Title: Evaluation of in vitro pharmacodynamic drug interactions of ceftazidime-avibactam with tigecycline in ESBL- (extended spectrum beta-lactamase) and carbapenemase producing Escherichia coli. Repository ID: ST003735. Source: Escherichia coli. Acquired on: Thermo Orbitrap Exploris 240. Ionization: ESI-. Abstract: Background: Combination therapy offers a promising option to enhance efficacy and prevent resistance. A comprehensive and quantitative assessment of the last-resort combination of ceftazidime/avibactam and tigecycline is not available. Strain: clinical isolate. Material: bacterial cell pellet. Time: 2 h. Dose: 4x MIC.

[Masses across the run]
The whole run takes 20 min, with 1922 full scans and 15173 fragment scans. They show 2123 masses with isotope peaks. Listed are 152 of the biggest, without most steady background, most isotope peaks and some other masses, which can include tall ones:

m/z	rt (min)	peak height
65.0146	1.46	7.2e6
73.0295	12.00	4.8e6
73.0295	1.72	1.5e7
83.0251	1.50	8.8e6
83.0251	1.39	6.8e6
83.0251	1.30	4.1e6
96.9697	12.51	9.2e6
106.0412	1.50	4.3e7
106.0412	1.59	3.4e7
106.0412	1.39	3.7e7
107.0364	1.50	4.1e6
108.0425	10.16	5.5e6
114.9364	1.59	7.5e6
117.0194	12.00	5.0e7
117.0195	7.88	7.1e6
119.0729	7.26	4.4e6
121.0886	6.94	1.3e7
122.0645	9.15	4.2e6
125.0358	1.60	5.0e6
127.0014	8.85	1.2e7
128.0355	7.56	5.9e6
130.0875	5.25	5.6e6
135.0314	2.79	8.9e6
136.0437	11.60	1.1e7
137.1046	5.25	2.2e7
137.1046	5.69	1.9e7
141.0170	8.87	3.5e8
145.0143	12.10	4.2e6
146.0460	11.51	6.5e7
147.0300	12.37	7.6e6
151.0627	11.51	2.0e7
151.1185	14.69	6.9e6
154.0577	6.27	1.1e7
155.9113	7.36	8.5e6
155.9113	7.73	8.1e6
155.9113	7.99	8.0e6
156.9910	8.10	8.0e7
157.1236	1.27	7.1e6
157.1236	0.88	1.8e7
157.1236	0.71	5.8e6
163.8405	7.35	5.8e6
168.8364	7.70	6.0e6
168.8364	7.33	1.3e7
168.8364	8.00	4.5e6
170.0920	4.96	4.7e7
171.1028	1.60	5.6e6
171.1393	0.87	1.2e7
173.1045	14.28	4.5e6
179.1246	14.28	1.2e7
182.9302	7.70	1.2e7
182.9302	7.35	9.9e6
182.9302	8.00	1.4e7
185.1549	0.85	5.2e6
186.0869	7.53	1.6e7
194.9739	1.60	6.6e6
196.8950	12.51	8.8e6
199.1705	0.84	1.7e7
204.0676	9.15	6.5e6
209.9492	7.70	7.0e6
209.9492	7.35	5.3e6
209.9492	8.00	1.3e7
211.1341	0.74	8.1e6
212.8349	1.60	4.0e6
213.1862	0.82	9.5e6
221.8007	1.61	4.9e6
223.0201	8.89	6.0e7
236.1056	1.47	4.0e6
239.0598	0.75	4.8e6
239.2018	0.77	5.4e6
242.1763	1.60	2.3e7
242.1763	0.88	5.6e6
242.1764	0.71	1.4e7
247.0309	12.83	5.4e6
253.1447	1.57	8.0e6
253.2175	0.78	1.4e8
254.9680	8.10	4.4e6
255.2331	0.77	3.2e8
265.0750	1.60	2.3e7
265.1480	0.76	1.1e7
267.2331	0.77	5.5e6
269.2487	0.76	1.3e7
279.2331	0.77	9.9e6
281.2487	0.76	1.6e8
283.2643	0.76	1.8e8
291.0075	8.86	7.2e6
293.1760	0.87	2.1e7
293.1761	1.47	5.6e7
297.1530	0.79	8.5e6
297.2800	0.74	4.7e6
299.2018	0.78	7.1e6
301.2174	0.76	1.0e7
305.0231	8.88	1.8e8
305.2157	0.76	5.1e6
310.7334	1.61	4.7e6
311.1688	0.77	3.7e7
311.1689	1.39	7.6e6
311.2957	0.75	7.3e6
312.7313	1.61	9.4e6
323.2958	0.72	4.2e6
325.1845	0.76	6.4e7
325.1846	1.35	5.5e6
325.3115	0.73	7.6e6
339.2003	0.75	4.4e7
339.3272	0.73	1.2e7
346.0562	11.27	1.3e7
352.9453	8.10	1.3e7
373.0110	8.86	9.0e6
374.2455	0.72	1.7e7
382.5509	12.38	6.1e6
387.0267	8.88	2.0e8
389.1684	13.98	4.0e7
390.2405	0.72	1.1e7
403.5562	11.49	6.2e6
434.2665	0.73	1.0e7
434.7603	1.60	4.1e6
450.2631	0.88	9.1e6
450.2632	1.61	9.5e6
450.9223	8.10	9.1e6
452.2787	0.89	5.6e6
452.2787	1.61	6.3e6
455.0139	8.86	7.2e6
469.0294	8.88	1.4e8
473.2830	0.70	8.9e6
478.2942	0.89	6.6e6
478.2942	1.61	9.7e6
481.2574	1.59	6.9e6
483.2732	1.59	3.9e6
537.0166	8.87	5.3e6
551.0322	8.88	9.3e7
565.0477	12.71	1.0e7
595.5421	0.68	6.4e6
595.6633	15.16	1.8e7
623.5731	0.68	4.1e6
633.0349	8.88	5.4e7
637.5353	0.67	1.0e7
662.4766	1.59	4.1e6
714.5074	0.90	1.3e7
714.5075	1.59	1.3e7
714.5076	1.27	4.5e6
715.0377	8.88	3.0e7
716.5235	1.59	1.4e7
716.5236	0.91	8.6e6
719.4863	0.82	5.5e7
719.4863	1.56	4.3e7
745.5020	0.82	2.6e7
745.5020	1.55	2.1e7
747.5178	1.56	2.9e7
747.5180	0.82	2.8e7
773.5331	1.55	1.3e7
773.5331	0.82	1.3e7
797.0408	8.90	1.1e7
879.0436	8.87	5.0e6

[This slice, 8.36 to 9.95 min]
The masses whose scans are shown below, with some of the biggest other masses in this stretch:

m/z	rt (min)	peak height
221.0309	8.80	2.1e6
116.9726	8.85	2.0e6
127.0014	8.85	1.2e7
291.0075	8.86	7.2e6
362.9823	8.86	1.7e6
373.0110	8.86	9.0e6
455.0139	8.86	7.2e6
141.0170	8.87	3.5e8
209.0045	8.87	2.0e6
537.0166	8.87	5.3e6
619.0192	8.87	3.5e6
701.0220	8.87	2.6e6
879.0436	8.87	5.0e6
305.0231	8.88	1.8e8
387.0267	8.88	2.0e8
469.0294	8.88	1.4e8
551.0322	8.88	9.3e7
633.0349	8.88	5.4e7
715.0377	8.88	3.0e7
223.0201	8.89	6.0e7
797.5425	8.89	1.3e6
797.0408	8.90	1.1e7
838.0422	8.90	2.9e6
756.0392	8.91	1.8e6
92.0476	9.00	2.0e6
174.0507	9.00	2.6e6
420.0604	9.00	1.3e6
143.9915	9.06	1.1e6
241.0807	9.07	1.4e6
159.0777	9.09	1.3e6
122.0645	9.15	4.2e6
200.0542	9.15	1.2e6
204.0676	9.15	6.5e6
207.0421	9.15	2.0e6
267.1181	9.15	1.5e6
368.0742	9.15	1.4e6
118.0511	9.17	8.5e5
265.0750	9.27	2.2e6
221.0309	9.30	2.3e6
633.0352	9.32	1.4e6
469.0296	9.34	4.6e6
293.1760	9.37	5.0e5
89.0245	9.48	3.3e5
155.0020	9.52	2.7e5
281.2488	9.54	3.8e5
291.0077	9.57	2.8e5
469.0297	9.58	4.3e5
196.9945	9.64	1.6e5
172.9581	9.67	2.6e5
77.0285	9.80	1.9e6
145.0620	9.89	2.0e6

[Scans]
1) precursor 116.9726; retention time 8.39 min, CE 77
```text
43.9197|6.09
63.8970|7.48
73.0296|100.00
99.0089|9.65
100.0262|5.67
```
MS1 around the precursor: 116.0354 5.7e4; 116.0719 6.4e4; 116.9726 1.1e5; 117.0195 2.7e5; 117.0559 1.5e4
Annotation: No confident formula. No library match. The spectrum may be mixed.

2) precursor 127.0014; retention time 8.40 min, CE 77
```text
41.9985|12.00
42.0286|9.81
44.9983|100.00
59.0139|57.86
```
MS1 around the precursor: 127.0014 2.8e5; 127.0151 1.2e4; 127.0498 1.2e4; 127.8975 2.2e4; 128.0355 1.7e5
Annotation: Probably not a sample metabolite as such: salt cluster ion, C3H4O4Na-. Confidence 0.96.

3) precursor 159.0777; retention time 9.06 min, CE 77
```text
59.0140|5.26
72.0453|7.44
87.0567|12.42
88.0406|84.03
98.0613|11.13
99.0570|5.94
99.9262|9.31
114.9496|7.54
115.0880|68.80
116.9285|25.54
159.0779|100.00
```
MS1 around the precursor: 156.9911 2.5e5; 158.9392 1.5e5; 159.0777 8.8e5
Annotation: Neutral formula C6H12N2O3 ([M-H]-); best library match alanyl-L-alanine, SMILES CC(N)C(=O)NC(C)C(=O)O. (Organic acids and derivatives / Carboxylic acids and derivatives).
Peak formulas, by exact mass: 72.0453 C3H6NO- (loss of C3H5NO2); 87.0567 C3H7N2O- (loss of C3H4O2); 88.0406 C3H6NO2- (loss of C3H5NO); 98.0613 C5H8NO- (loss of CH3NO2); 99.0570 C4H7N2O- (loss of C2H4O2); 115.0880 C5H11N2O- (loss of CO2); 159.0779 precursor

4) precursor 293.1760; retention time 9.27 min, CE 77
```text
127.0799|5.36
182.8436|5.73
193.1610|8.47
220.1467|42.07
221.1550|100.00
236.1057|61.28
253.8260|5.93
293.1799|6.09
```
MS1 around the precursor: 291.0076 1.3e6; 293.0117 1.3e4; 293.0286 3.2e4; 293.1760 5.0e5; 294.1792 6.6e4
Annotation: The ion is C17H25O4-. Confidence 1.00.
Peak formulas, by exact mass: 220.1467 C14H20O2-•; 221.1550 C14H21O2- (loss of C3H4O2); 236.1057 C13H16O4-•

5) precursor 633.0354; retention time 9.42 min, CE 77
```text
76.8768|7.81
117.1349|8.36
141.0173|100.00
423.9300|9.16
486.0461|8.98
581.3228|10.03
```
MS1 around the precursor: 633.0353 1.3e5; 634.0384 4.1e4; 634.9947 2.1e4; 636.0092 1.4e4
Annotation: Probably not a sample metabolite as such: salt cluster ion, C16H24O16Na7-. This scan alone may not settle the call. Confidence 0.71.

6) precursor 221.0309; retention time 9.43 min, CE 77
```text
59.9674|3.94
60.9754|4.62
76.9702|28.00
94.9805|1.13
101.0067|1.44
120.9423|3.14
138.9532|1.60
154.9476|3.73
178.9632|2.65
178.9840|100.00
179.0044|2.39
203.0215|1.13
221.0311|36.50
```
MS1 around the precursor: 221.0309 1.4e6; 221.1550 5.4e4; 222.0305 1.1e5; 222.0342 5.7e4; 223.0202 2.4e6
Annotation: Reads as inorganic or metal-containing ion. Confidence 0.80.

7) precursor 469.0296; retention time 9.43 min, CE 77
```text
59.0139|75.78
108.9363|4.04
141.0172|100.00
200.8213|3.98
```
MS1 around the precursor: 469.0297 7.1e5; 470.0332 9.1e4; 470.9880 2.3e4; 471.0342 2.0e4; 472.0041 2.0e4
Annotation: Probably not a sample metabolite as such: salt cluster ion, C12H18O12Na5-. Confidence 0.66.

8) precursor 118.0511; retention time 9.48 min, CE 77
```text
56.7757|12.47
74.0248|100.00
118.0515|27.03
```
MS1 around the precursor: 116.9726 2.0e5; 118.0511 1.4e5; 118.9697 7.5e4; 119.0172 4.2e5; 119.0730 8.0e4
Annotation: Likely formula C4H9NO3 ([M-H]-, ion C4H8NO3-). This scan alone may not settle the call. Confidence 0.91.
Peak formulas, by exact mass: 74.0248 C2H4NO2- (loss of C2H4O); 118.0515 precursor
Structure candidates for C4H9NO3 [M-H]-, most likely first: 0.32 threonine, CC(O)C(N)C(=O)O; 0.04 O-methylserine, COCC(N)C(=O)O; 0.64 other

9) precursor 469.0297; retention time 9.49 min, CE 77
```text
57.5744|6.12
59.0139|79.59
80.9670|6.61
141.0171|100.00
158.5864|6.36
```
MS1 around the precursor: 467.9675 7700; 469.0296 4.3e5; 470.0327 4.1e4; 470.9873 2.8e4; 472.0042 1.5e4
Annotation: Probably not a sample metabolite as such: salt cluster ion, C12H18O12Na5-. Confidence 0.65.

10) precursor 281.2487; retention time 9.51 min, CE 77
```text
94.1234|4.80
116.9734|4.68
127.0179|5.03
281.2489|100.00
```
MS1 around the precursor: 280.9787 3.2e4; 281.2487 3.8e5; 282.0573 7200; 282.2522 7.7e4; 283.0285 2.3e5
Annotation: The ion is C18H33O2-.

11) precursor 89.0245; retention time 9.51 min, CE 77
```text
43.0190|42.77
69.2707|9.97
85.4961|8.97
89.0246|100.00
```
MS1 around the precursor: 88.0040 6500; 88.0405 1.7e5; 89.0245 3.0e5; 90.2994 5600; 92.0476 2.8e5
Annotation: The ion is C3H5O3-. This scan alone may not settle the call. Confidence 0.98.
Peak formulas, by exact mass: 43.0190 C2H3O- (loss of CH2O2); 89.0246 precursor

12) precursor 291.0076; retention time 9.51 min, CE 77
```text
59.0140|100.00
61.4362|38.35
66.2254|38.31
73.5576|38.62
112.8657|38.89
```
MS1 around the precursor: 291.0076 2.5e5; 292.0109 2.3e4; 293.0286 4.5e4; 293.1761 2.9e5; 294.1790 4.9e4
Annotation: The ion is C7H14Cl2N2O4P-. This scan alone may not settle the call. Some main peaks are unassigned, so the spectrum may be mixed.

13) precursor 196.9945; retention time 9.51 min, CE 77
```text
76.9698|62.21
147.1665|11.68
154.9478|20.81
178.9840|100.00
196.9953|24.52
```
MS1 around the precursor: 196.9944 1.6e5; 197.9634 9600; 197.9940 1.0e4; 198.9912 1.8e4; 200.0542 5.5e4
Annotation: Reads as inorganic or metal-containing ion. This scan alone may not settle the call. Confidence 0.78.

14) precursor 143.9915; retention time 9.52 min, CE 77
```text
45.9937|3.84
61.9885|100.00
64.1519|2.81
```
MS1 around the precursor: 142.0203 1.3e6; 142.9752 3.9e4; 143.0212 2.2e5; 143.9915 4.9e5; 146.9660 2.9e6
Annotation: Probably not a sample metabolite as such: salt cluster ion, C2H3NO5Na-. Confidence 0.97.

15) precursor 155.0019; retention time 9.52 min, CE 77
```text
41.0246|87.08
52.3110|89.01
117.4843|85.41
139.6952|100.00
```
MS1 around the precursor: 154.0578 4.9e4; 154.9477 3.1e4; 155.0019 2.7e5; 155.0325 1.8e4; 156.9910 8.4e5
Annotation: Ion formula probably C3H7O5S-. This scan alone may not settle the call. Some main peaks are unassigned, so the spectrum may be mixed.

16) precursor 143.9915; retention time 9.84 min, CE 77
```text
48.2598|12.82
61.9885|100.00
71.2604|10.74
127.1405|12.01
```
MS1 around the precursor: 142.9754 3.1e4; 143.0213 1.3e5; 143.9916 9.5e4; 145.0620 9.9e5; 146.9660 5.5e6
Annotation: Probably not a sample metabolite as such: salt cluster ion, C2H3NO5Na-. This scan alone may not settle the call. Confidence 0.95.

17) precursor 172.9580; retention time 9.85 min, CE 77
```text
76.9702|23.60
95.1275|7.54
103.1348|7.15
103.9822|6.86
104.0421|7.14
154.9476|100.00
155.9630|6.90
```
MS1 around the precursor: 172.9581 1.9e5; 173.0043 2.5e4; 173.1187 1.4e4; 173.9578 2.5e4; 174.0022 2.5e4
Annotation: Reads as inorganic or metal-containing ion. Confidence 0.65.

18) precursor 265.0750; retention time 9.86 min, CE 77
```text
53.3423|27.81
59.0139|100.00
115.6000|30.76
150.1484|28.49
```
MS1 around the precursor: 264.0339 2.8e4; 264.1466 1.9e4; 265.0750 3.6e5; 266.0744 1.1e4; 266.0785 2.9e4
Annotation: Ion formula probably C10H17O6S-. This scan alone may not settle the call. Confidence 0.87.
Peak formulas, by exact mass: 59.0139 C2H3O2-

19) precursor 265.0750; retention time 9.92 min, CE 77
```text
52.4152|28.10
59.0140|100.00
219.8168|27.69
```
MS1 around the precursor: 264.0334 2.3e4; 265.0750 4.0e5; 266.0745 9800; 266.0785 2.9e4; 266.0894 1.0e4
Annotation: Ion formula probably C10H17O6S-. This scan alone may not settle the call. Confidence 0.87.
Peak formulas, by exact mass: 59.0140 C2H3O2-

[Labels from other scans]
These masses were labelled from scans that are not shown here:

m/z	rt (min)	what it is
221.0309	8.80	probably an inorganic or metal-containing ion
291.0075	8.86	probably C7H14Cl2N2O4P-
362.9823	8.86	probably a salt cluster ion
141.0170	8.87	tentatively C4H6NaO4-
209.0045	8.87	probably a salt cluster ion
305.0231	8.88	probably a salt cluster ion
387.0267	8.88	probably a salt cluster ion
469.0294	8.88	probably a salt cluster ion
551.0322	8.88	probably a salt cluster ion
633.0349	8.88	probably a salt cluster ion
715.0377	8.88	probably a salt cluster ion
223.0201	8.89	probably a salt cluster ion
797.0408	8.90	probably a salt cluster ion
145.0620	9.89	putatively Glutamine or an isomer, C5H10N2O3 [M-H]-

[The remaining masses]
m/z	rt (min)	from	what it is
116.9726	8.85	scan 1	unassigned
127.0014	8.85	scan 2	probably a salt cluster ion
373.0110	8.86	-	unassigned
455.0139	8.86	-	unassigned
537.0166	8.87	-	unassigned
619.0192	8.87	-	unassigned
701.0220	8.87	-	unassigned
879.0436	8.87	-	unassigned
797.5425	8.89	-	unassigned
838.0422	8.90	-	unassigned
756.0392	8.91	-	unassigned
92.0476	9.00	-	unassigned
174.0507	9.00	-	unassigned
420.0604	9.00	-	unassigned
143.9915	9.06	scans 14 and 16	probably a salt cluster ion
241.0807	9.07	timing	probably [M-H+CH3COONa]- of the molecule that gives 159.0777 (putatively alanyl-L-alanine)
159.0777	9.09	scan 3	putatively alanyl-L-alanine, C6H12N2O3 [M-H]-
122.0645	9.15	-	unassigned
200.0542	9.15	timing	probably [M-H+CH3COONa]- of the molecule that gives 118.0511 (C4H9NO3)
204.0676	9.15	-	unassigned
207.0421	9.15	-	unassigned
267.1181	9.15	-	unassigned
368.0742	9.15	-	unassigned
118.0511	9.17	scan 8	probably C4H9NO3 [M-H]-
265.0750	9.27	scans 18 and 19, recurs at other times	tentatively C10H17O6S- (perhaps background, or a peak's tail)
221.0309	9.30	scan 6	probably an inorganic or metal-containing ion
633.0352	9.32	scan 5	probably a salt cluster ion
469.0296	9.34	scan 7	probably a salt cluster ion
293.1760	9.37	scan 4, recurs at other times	C17H25O4- (perhaps background, or a peak's tail)
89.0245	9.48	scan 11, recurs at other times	probably C3H5O3- (perhaps background, or a peak's tail)
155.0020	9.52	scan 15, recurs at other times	tentatively C3H7O5S- (the spectrum may be mixed) (perhaps background, or a peak's tail)
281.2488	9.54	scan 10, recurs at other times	probably C18H33O2- (perhaps background, or a peak's tail)
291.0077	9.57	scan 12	probably C7H14Cl2N2O4P- (the spectrum may be mixed)
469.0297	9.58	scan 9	probably a salt cluster ion
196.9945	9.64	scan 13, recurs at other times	probably an inorganic or metal-containing ion (perhaps background, or a peak's tail)
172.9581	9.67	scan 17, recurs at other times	probably an inorganic or metal-containing ion (perhaps background, or a peak's tail)
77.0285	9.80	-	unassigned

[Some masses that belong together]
- At 9.09 min, 2 masses probably come from one molecule, putatively alanyl-L-alanine (C6H12N2O3): 159.0777 [M-H]- and 241.0807 [M-H+CH3COONa]-.
- At 9.17 min, 2 masses probably come from one molecule, C4H9NO3: 118.0511 [M-H]- and 200.0542 [M-H+CH3COONa]-.